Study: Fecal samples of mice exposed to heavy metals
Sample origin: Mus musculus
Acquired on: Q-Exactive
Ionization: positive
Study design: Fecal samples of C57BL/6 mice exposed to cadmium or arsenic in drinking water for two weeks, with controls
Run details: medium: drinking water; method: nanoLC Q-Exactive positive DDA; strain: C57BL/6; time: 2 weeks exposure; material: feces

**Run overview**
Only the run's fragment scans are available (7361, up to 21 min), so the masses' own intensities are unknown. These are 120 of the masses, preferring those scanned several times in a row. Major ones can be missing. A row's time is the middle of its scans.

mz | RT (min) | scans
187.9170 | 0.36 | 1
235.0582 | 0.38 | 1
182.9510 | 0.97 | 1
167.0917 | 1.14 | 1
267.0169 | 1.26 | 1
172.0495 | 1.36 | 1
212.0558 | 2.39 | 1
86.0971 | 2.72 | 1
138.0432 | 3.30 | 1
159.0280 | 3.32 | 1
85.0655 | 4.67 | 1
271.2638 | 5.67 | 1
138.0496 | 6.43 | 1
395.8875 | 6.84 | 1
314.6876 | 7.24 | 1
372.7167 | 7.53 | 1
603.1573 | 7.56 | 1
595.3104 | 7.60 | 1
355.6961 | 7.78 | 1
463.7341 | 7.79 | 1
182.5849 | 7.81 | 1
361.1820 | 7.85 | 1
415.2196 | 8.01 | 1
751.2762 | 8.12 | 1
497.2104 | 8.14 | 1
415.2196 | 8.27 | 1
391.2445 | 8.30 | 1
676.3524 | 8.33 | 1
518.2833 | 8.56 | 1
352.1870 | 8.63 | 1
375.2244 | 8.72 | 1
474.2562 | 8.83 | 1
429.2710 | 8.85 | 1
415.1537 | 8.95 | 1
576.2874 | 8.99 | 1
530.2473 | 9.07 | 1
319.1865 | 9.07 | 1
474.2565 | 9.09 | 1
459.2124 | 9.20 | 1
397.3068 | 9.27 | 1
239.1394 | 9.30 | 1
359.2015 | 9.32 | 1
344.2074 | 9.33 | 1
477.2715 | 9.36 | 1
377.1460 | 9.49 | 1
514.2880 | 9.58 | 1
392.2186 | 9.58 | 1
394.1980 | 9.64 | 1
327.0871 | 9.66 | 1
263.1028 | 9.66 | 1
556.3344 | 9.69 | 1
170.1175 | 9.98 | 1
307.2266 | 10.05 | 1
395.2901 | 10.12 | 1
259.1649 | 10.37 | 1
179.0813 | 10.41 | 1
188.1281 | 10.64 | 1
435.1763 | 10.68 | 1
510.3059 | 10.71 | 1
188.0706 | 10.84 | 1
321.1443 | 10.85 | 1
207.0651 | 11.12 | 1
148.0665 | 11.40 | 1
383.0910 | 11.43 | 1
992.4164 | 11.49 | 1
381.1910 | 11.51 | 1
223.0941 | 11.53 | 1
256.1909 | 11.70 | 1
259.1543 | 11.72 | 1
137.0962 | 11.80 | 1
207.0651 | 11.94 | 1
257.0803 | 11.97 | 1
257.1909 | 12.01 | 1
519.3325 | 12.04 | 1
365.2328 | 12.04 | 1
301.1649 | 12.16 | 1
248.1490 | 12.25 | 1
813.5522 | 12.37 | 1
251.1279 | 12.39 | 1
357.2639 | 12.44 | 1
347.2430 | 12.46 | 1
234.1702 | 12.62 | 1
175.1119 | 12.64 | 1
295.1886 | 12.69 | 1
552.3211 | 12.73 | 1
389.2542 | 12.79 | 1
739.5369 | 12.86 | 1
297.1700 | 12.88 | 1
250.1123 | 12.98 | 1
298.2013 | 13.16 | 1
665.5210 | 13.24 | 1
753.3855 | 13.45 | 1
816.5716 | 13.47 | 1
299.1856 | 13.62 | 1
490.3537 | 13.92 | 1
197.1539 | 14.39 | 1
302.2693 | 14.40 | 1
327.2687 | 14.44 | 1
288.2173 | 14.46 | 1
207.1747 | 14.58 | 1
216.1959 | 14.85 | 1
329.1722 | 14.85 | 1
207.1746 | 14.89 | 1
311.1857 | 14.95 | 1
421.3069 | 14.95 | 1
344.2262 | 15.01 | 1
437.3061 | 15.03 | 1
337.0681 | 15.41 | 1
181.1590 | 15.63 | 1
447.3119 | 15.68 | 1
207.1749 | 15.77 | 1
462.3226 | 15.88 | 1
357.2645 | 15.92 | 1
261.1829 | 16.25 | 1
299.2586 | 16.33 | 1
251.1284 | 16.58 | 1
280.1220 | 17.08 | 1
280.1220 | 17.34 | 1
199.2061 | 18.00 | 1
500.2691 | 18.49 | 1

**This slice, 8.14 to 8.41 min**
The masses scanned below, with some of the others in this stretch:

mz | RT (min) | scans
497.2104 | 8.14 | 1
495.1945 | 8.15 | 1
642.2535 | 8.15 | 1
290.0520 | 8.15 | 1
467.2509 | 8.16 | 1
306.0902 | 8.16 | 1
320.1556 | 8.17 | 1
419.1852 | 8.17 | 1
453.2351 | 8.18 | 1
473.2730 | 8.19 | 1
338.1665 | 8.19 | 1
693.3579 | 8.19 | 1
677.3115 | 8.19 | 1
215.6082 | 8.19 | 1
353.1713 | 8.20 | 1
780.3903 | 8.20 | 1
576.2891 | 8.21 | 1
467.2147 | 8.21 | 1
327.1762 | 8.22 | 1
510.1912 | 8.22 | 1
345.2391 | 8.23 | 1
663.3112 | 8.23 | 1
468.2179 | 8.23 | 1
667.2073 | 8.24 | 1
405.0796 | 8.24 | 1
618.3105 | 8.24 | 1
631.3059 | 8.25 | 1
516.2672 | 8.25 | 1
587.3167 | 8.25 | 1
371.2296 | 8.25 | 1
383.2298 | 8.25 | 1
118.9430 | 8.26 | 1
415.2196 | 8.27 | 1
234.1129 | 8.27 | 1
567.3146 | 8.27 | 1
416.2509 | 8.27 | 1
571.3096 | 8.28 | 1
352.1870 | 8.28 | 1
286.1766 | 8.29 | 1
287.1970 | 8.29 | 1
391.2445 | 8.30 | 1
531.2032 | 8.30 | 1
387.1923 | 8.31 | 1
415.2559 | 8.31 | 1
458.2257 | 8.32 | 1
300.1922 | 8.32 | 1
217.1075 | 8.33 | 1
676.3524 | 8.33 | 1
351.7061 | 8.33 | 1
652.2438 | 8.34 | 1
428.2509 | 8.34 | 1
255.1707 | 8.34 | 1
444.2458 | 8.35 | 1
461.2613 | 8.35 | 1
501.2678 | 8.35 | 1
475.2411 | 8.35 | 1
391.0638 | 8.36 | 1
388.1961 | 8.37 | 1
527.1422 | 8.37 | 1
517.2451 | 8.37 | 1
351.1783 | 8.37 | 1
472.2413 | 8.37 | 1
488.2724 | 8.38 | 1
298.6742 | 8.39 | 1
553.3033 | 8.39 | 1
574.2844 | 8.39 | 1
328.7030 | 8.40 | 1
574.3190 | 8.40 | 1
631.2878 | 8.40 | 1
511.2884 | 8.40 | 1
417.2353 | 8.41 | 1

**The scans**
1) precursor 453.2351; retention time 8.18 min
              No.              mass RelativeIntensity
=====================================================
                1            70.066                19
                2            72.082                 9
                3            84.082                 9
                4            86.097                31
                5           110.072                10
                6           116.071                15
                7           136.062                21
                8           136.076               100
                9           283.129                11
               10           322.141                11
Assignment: Best ion formula, uncertain: C21H33N4O7+.
Peak assignments: m/z 322.141 C15H20N3O5+ (loss of C6H13NO2); m/z 283.129 C13H19N2O5+ (loss of C8H14N2O2); m/z 136.076 C8H10NO+; m/z 116.071 C5H10NO2+; m/z 110.072 C5H8N3+; m/z 86.097 C5H12N+; m/z 84.082 C5H10N+; m/z 72.082 C4H10N+; m/z 70.066 C4H8N+

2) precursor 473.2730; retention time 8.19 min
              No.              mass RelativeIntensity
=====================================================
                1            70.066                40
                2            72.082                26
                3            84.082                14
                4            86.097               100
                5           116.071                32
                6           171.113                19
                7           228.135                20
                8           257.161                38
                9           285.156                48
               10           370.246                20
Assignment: Ion C20H37N6O7+, likely [M+H]+ of C20H36N6O7; structure open. A better scan would help confirm this.
Peak assignments: m/z 370.246 C17H32N5O4+ (loss of C3H5NO3); m/z 285.156 C12H21N4O4+ (loss of C8H16N2O3); m/z 257.161 C11H21N4O3+; m/z 228.135 C10H18N3O3+; m/z 171.113 C8H15N2O2+; m/z 116.071 C5H10NO2+; m/z 86.097 C5H12N+; m/z 84.082 C5H10N+; m/z 72.082 C4H10N+; m/z 70.066 C4H8N+

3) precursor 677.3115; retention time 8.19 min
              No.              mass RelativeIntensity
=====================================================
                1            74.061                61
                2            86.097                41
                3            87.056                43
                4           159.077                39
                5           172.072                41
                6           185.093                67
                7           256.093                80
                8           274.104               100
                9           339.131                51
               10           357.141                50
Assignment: Low-mass fragments fit 172.072 C6H10N3O3+, 159.077 C6H11N2O3+, 87.056 C3H7N2O+, 86.097 C5H12N+, 74.061 C3H8NO+. Often a marker: 86.097 (leucine or isoleucine immonium); isomers are possible. Formula: undetermined. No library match.

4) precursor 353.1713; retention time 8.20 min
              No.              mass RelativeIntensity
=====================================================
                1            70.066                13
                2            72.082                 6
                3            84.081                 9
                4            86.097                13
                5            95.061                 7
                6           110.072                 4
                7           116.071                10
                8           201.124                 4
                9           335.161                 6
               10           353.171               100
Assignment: Formula only (level 4): C17H24N2O6, [M+H]+.
Peak assignments: m/z 353.171 C17H25N2O6+ (precursor); m/z 335.161 C17H23N2O5+ (loss of H2O); m/z 201.124 C9H17N2O3+ (loss of C8H8O3); m/z 116.071 C5H10NO2+; m/z 95.061 C5H7N2+; m/z 86.097 C5H12N+; m/z 84.081 C5H10N+; m/z 72.082 C4H10N+; m/z 70.066 C4H8N+

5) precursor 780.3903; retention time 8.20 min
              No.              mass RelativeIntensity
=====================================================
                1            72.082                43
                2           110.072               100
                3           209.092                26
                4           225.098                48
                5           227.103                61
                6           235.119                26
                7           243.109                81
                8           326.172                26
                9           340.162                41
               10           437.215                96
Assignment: Best ion formula, uncertain: C34H54N9O12+.
Structure candidates for C34H53N9O12 [M+H]+, most likely first: CC(=O)NC(C(=O)NC(C(=O)NC(C(=O)N1CCCC1C(=O)N1CCCC1C(=O)NC(Cc1cnc[nH]1)C(=O)NC(CO)C(=O)O)C(C)C)C(C)O)C(C)O (in silico) (0.16); not listed (0.84)
Peak assignments: m/z 326.172 C15H24N3O5+; m/z 227.103 C10H15N2O4+; m/z 209.092 C10H13N2O3+; m/z 110.072 C5H8N3+; m/z 72.082 C4H10N+

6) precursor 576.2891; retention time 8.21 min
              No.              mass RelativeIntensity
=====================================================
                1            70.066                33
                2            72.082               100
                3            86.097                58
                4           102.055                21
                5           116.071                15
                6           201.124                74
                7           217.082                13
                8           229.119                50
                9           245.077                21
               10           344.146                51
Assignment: Ion C24H42N5O11+, likely [M+H]+ of C24H41N5O11; structure open.
Peak assignments: m/z 344.146 C14H22N3O7+; m/z 229.119 C10H17N2O4+; m/z 217.082 C8H13N2O5+; m/z 201.124 C9H17N2O3+; m/z 116.071 C5H10NO2+; m/z 102.055 C4H8NO2+; m/z 86.097 C5H12N+; m/z 72.082 C4H10N+; m/z 70.066 C4H8N+

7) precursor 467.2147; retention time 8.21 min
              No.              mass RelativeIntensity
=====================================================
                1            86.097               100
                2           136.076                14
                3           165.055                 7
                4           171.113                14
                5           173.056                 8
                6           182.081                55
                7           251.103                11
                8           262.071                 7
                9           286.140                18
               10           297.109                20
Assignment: Ion C21H31N4O8+, likely [M+H]+ of C21H30N4O8; structure open. Class: Polypeptides.
Structure candidates for C21H30N4O8 [M+H]+, most likely first: CCC(C)C(N)C(=O)NCC(=O)NC(CC(=O)O)C(=O)NC(Cc1ccc(O)cc1)C(=O)O (in silico) (0.17); not listed (0.83)
Peak assignments: m/z 297.109 C13H17N2O6+ (loss of C8H14N2O2); m/z 286.140 C12H20N3O5+ (loss of C9H11NO3); m/z 262.071 C13H12NO5+; m/z 251.103 C12H15N2O4+; m/z 182.081 C9H12NO3+; m/z 173.056 C6H9N2O4+; m/z 171.113 C8H15N2O2+; m/z 165.055 C9H9O3+; m/z 136.076 C8H10NO+; m/z 86.097 C5H12N+

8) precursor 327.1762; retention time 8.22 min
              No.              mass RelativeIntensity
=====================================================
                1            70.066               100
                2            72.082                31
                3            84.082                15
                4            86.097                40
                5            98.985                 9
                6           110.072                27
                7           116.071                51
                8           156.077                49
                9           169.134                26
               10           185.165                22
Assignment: Low-mass fragments fit 156.077 C6H10N3O2+, 116.071 C5H10NO2+, 110.072 C5H8N3+, 86.097 C5H12N+, 84.082 C5H10N+, 72.082 C4H10N+, 70.066 C4H8N+. Often a marker: 110.072 (histidine immonium), 86.097 (leucine or isoleucine immonium), 70.066 (proline immonium); isomers are possible. Formula: undetermined. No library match.

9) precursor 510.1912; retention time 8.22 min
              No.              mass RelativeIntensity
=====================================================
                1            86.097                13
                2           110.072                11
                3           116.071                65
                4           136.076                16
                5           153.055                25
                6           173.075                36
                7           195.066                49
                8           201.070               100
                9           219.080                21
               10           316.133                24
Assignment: Low-mass fragments fit 116.071 C5H10NO2+, 110.072 C5H8N3+, 86.097 C5H12N+. Ranked ion formulas (unconfirmed): C23H32N3O8S+ 0.10. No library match.

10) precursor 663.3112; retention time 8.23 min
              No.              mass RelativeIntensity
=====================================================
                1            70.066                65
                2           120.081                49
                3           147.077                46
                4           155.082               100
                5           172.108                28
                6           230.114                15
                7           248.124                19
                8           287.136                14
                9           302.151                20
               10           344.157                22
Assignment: Ion C29H43N8O10+, likely [M+H]+ of C29H42N8O10; structure open.
Peak assignments: m/z 302.151 C16H20N3O3+; m/z 248.124 C9H18N3O5+; m/z 230.114 C9H16N3O4+; m/z 172.108 C7H14N3O2+; m/z 155.082 C7H11N2O2+; m/z 147.077 C5H11N2O3+; m/z 120.081 C8H10N+; m/z 70.066 C4H8N+

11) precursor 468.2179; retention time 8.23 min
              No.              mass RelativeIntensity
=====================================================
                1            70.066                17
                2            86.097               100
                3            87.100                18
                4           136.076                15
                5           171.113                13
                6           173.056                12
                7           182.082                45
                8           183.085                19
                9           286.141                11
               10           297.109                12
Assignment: Ion C21H31N4O8+, likely [M+H]+ of C21H30N4O8; structure open. Class: Polypeptides. What was isolated is the M+1 isotope of that ion.

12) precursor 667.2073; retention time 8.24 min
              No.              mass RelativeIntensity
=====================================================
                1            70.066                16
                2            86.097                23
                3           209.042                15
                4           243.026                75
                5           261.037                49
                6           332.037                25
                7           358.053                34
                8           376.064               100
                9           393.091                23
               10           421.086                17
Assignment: Low-mass fragments fit 86.097 C5H12N+, 70.066 C4H8N+. Often a marker: 86.097 (leucine or isoleucine immonium), 70.066 (proline immonium); isomers are possible. Formula: undetermined. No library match.

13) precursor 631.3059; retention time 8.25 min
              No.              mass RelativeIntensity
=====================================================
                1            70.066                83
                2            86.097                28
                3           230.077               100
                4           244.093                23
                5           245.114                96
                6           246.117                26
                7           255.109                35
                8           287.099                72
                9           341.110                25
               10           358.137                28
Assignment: Ion C25H43N8O11+, likely [M+H]+ of C25H42N8O11; structure open.
Peak assignments: m/z 245.114 C10H17N2O5+; m/z 244.093 C9H14N3O5+; m/z 230.077 C8H12N3O5+; m/z 86.097 C5H12N+; m/z 70.066 C4H8N+

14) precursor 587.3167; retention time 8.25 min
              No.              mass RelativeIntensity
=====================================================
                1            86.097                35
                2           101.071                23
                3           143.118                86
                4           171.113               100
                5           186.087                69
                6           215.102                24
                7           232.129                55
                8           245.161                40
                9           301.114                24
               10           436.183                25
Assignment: Ion C24H43N8O9+, likely [M+H]+ of C24H42N8O9; structure open.
Peak assignments: m/z 215.102 C7H13N5O3+•; m/z 186.087 C7H12N3O3+; m/z 171.113 C8H15N2O2+; m/z 143.118 C7H15N2O+; m/z 101.071 C4H9N2O+; m/z 86.097 C5H12N+

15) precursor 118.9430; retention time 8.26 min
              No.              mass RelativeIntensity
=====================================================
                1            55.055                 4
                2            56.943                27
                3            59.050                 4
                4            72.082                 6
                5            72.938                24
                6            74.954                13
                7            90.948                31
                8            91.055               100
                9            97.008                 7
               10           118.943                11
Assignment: Reads as iron adduct ion (FeCH3O3+).

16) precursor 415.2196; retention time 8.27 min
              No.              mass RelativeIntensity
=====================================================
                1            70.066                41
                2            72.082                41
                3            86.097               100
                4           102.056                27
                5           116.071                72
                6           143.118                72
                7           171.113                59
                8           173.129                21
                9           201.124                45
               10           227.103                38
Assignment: Ion C18H31N4O7+, likely [M+H]+ of C18H30N4O7; structure open.
Peak assignments: m/z 227.103 C10H15N2O4+ (loss of C8H16N2O3); m/z 201.124 C9H17N2O3+; m/z 173.129 C8H17N2O2+; m/z 171.113 C8H15N2O2+; m/z 143.118 C7H15N2O+; m/z 116.071 C5H10NO2+; m/z 102.056 C4H8NO2+; m/z 86.097 C5H12N+; m/z 72.082 C4H10N+; m/z 70.066 C4H8N+

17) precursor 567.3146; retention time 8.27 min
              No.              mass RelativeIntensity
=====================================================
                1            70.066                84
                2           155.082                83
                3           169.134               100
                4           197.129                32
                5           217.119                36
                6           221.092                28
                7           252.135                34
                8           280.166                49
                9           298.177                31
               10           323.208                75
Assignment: Ion C26H43N6O8+, likely [M+H]+ of C26H42N6O8; structure open. Class: Polypeptides.
Structure candidates for C26H42N6O8 [M+H]+, most likely first: CC(C)C(NC(=O)C1CCCN1C(=O)CNC(=O)C1CCCN1)C(=O)NC(C(=O)N1CCCC1C(=O)O)C(C)O (in silico) (0.21); not listed (0.79)
Peak assignments: m/z 298.177 C14H24N3O4+; m/z 280.166 C14H22N3O3+; m/z 252.135 C12H18N3O3+; m/z 221.092 C11H13N2O3+; m/z 217.119 C9H17N2O4+; m/z 197.129 C10H17N2O2+; m/z 169.134 C9H17N2O+; m/z 155.082 C7H11N2O2+; m/z 70.066 C4H8N+

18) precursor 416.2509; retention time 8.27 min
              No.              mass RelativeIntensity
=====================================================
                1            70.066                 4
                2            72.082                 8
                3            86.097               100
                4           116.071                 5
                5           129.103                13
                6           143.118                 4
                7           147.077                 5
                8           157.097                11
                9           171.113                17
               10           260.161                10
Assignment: Ion C18H34N5O6+, likely [M+H]+ of C18H33N5O6; structure open.
Peak assignments: m/z 260.161 C11H22N3O4+ (loss of C7H12N2O2); m/z 171.113 C8H15N2O2+; m/z 157.097 C7H13N2O2+; m/z 147.077 C5H11N2O3+; m/z 129.103 C6H13N2O+; m/z 116.071 C5H10NO2+; m/z 86.097 C5H12N+; m/z 72.082 C4H10N+

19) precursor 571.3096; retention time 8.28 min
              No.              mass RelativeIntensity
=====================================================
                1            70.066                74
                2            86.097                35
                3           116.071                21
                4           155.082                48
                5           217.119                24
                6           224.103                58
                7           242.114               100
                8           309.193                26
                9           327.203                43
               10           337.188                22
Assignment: Ion C25H43N6O9+, likely [M+H]+ of C25H42N6O9; structure open. Class: Polypeptides.
Peak assignments: m/z 242.114 C10H16N3O4+; m/z 224.103 C10H14N3O3+; m/z 217.119 C9H17N2O4+; m/z 155.082 C7H11N2O2+; m/z 116.071 C5H10NO2+; m/z 86.097 C5H12N+; m/z 70.066 C4H8N+

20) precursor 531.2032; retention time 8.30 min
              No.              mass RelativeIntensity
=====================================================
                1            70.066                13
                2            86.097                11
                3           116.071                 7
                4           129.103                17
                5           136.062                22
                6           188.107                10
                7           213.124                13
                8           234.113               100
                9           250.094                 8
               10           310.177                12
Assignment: Low-mass fragments fit 116.071 C5H10NO2+, 86.097 C5H12N+, 70.066 C4H8N+. Formula: undetermined. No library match.

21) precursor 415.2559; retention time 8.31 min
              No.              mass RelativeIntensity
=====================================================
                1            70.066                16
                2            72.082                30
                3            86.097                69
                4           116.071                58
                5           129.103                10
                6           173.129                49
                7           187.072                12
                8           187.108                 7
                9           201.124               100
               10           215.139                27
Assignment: Ion C19H35N4O6+, likely [M+H]+ of C19H34N4O6; structure open.
Peak assignments: m/z 215.139 C10H19N2O3+; m/z 201.124 C9H17N2O3+; m/z 187.108 C8H15N2O3+; m/z 187.072 C7H11N2O4+; m/z 173.129 C8H17N2O2+; m/z 129.103 C6H13N2O+; m/z 116.071 C5H10NO2+; m/z 86.097 C5H12N+; m/z 72.082 C4H10N+; m/z 70.066 C4H8N+

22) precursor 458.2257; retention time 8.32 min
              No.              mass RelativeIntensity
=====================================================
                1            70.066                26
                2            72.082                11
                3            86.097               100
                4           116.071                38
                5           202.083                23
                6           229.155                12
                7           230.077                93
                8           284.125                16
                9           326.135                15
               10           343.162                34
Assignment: Ion C19H32N5O8+, likely [M+H]+ of C19H31N5O8; structure open.
Peak assignments: m/z 343.162 C14H23N4O6+ (loss of C5H9NO2); m/z 326.135 C14H20N3O6+ (loss of C5H12N2O2); m/z 284.125 C12H18N3O5+ (loss of C7H14N2O3); m/z 230.077 C8H12N3O5+; m/z 229.155 C11H21N2O3+; m/z 202.083 C7H12N3O4+; m/z 116.071 C5H10NO2+; m/z 86.097 C5H12N+; m/z 72.082 C4H10N+; m/z 70.066 C4H8N+

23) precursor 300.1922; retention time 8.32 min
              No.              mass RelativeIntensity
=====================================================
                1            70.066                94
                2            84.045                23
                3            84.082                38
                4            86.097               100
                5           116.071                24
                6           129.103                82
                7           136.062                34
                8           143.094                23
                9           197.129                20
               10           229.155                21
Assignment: Ion C14H26N3O4+, likely [M+H]+ of C14H25N3O4; structure open.
Peak assignments: m/z 229.155 C11H21N2O3+ (loss of C3H5NO); m/z 197.129 C10H17N2O2+ (loss of C4H9NO2); m/z 129.103 C6H13N2O+ (loss of C8H13NO3); m/z 116.071 C5H10NO2+ (loss of C9H16N2O2); m/z 86.097 C5H12N+; m/z 84.082 C5H10N+; m/z 84.045 C4H6NO+; m/z 70.066 C4H8N+

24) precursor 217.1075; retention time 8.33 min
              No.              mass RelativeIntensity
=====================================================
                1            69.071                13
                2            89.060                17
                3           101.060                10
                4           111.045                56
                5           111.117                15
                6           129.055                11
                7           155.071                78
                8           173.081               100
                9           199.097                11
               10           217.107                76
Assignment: Composition C10H17O5+; not identified further.
Peak assignments: m/z 217.107 C10H17O5+ (precursor); m/z 199.097 C10H15O4+ (loss of H2O); m/z 173.081 C8H13O4+ (loss of C2H4O); m/z 155.071 C8H11O3+ (loss of C2H6O2); m/z 129.055 C6H9O3+ (loss of C4H8O2); m/z 111.117 C8H15+ (loss of C2H2O5); m/z 111.045 C6H7O2+ (loss of C4H10O3); m/z 101.060 C5H9O2+ (loss of C5H8O3); m/z 89.060 C4H9O2+ (loss of C6H8O3); m/z 69.071 C5H9+ (loss of C5H8O5)

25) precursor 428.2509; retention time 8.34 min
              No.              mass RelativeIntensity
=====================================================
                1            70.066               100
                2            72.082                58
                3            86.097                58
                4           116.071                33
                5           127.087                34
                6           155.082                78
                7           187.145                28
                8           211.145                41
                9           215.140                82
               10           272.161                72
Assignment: Ion C19H34N5O6+, likely [M+H]+ of C19H33N5O6; structure open.
Structure candidates for C19H33N5O6 [M+H]+, most likely first: CC(C)C(NC(=O)C1CCCN1C(=O)CNC(=O)C(NC(=O)CN)C(C)C)C(=O)O (in silico) (0.19); not listed (0.81)
Peak assignments: m/z 272.161 C12H22N3O4+ (loss of C7H12N2O2); m/z 215.140 C10H19N2O3+; m/z 211.145 C11H19N2O2+; m/z 187.145 C9H19N2O2+; m/z 155.082 C7H11N2O2+; m/z 127.087 C6H11N2O+; m/z 116.071 C5H10NO2+; m/z 86.097 C5H12N+; m/z 72.082 C4H10N+; m/z 70.066 C4H8N+

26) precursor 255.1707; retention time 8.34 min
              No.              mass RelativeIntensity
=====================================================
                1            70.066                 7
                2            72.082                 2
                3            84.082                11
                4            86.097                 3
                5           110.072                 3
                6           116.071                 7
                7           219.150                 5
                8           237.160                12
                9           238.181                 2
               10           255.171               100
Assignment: Composition C13H23N2O3+; not identified further.
Peak assignments: m/z 255.171 C13H23N2O3+ (precursor); m/z 237.160 C13H21N2O2+ (loss of H2O); m/z 219.150 C13H19N2O+ (loss of 2 H2O); m/z 116.071 C5H10NO2+ (loss of C8H13NO); m/z 86.097 C5H12N+ (loss of C8H11NO3); m/z 84.082 C5H10N+ (loss of C8H13NO3); m/z 72.082 C4H10N+ (loss of C9H13NO3); m/z 70.066 C4H8N+ (loss of C9H15NO3)

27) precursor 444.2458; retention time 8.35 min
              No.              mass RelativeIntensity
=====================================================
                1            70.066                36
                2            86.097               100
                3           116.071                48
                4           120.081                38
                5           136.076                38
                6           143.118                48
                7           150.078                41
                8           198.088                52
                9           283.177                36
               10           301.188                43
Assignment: Ion C19H34N5O7+, likely [M+H]+ of C19H33N5O7; structure open.
Peak assignments: m/z 301.188 C13H25N4O4+ (loss of C6H9NO3); m/z 198.088 C8H12N3O3+; m/z 150.078 C6H8N5+; m/z 143.118 C7H15N2O+; m/z 136.076 C8H10NO+; m/z 120.081 C8H10N+; m/z 116.071 C5H10NO2+; m/z 86.097 C5H12N+; m/z 70.066 C4H8N+

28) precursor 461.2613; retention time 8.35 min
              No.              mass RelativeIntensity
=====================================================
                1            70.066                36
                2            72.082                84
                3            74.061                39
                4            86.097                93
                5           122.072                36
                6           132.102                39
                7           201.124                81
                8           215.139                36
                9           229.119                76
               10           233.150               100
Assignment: Ion C20H37N4O8+, likely [M+H]+ of C20H36N4O8; structure open.
Peak assignments: m/z 233.150 C10H21N2O4+; m/z 229.119 C10H17N2O4+; m/z 215.139 C10H19N2O3+; m/z 201.124 C9H17N2O3+; m/z 132.102 C6H14NO2+; m/z 122.072 C6H8N3+; m/z 86.097 C5H12N+; m/z 74.061 C3H8NO+; m/z 72.082 C4H10N+; m/z 70.066 C4H8N+

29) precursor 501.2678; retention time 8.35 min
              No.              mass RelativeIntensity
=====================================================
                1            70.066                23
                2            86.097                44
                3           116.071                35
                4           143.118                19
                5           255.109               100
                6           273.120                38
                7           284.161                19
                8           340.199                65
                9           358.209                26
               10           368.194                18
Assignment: Ion C21H37N6O8+, likely [M+H]+ of C21H36N6O8; structure open. Class: Polypeptides.
Peak assignments: m/z 368.194 C16H26N5O5+ (loss of C5H11NO3); m/z 358.209 C15H28N5O5+ (loss of C6H9NO3); m/z 284.161 C13H22N3O4+; m/z 273.120 C10H17N4O5+; m/z 143.118 C7H15N2O+; m/z 116.071 C5H10NO2+; m/z 86.097 C5H12N+; m/z 70.066 C4H8N+

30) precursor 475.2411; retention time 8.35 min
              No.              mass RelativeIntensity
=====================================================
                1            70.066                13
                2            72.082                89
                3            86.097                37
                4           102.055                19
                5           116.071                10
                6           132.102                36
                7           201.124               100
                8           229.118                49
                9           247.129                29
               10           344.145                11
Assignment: Ion C20H35N4O9+, likely [M+H]+ of C20H34N4O9; structure open.
Peak assignments: m/z 344.145 C14H22N3O7+ (loss of C6H13NO2); m/z 247.129 C10H19N2O5+; m/z 229.118 C10H17N2O4+; m/z 201.124 C9H17N2O3+; m/z 132.102 C6H14NO2+; m/z 116.071 C5H10NO2+; m/z 102.055 C4H8NO2+; m/z 86.097 C5H12N+; m/z 72.082 C4H10N+; m/z 70.066 C4H8N+

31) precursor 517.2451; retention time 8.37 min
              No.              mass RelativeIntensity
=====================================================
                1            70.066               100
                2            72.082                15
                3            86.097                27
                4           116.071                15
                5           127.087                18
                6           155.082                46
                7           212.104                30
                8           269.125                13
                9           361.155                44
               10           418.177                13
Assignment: Ion C21H37N6O7S+, likely [M+H]+ of C21H36N6O7S; structure open.
Structure candidates for C21H36N6O7S [M+H]+, most likely first: CSCCC(NC(=O)CNC(=O)CNC(=O)C1CCCN1C(=O)CNC(=O)C(N)C(C)C)C(=O)O (in silico) (0.11); not listed (0.89)
Peak assignments: m/z 418.177 C16H28N5O6S+ (loss of C5H9NO); m/z 361.155 C14H25N4O5S+ (loss of C7H12N2O2); m/z 269.125 C11H17N4O4+; m/z 212.104 C9H14N3O3+; m/z 155.082 C7H11N2O2+; m/z 127.087 C6H11N2O+; m/z 116.071 C5H10NO2+; m/z 86.097 C5H12N+; m/z 72.082 C4H10N+; m/z 70.066 C4H8N+

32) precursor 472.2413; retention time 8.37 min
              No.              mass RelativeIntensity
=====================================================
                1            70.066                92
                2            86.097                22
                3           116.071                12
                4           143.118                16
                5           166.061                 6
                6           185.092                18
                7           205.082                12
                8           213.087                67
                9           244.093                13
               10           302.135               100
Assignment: Ion C20H34N5O8+, likely [M+H]+ of C20H33N5O8; structure open.
Peak assignments: m/z 302.135 C12H20N3O6+ (loss of C8H14N2O2); m/z 244.093 C9H14N3O5+; m/z 213.087 C9H13N2O4+; m/z 205.082 C7H13N2O5+; m/z 185.092 C8H13N2O3+; m/z 166.061 C7H8N3O2+; m/z 143.118 C7H15N2O+; m/z 116.071 C5H10NO2+; m/z 86.097 C5H12N+; m/z 70.066 C4H8N+

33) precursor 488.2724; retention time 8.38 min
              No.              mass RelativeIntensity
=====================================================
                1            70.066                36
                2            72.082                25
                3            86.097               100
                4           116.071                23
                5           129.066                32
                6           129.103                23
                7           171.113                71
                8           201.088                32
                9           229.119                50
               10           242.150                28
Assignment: Best ion formula, uncertain: C21H38N5O8+.
Peak assignments: m/z 242.150 C11H20N3O3+; m/z 229.119 C10H17N2O4+; m/z 201.088 C8H13N2O4+; m/z 171.113 C8H15N2O2+; m/z 129.103 C6H13N2O+; m/z 129.066 C5H9N2O2+; m/z 116.071 C5H10NO2+; m/z 86.097 C5H12N+; m/z 72.082 C4H10N+; m/z 70.066 C4H8N+

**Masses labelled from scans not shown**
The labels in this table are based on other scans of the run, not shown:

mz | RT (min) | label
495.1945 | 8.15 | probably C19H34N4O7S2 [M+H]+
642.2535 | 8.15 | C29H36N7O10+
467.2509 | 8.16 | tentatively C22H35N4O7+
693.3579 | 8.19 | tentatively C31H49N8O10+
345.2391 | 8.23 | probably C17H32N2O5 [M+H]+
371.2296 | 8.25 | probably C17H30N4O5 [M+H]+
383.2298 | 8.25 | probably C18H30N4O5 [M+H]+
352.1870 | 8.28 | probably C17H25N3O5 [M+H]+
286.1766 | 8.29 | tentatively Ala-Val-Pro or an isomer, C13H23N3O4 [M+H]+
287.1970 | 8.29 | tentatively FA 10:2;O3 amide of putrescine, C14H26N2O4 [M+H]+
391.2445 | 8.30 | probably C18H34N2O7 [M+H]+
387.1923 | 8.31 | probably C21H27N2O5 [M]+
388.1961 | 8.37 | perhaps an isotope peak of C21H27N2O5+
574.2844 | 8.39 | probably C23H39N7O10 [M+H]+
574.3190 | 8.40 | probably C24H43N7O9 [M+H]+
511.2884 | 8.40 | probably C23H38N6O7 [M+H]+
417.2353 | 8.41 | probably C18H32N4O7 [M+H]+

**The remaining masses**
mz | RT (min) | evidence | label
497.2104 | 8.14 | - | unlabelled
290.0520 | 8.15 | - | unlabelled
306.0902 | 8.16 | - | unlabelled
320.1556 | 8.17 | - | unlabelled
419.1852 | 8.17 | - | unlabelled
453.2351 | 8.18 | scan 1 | tentatively C21H33N4O7+
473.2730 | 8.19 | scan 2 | probably C20H36N6O7 [M+H]+
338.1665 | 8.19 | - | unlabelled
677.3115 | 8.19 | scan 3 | unlabelled
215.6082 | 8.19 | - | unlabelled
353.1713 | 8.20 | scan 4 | probably C17H24N2O6 [M+H]+
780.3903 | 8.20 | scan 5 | tentatively C34H54N9O12+
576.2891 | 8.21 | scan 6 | probably C24H41N5O11 [M+H]+
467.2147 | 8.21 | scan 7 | probably C21H30N4O8 [M+H]+
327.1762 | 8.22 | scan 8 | unlabelled
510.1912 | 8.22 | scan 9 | unlabelled
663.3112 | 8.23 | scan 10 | probably C29H42N8O10 [M+H]+
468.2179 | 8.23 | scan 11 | perhaps an isotope peak of C21H31N4O8+
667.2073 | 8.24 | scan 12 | unlabelled
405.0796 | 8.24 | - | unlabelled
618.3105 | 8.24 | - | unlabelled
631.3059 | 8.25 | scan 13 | probably C25H42N8O11 [M+H]+
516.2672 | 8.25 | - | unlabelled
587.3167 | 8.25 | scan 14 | probably C24H42N8O9 [M+H]+
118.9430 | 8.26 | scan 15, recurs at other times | probably an iron adduct ion (perhaps background, or a peak's tail)
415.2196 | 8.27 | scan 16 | probably C18H30N4O7 [M+H]+
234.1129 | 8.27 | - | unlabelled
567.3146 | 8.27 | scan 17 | probably C26H42N6O8 [M+H]+
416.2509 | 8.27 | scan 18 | probably C18H33N5O6 [M+H]+
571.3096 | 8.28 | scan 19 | probably C25H42N6O9 [M+H]+
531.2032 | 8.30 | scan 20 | unlabelled
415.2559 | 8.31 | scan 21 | probably C19H34N4O6 [M+H]+
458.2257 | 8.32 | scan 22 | probably C19H31N5O8 [M+H]+
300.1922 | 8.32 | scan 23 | probably C14H25N3O4 [M+H]+
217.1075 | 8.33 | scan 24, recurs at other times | C10H17O5+ (perhaps background, or a peak's tail)
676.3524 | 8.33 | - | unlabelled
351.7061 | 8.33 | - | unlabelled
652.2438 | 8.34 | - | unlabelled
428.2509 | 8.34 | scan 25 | probably C19H33N5O6 [M+H]+
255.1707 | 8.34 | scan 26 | C13H23N2O3+
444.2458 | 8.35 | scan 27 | probably C19H33N5O7 [M+H]+
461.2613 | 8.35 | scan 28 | probably C20H36N4O8 [M+H]+
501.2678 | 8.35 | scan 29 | probably C21H36N6O8 [M+H]+
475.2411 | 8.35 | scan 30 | probably C20H34N4O9 [M+H]+
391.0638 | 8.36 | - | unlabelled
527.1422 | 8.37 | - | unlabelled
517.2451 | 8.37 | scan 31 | probably C21H36N6O7S [M+H]+
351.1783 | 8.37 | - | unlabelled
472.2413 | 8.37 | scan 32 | probably C20H33N5O8 [M+H]+
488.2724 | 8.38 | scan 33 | tentatively C21H38N5O8+
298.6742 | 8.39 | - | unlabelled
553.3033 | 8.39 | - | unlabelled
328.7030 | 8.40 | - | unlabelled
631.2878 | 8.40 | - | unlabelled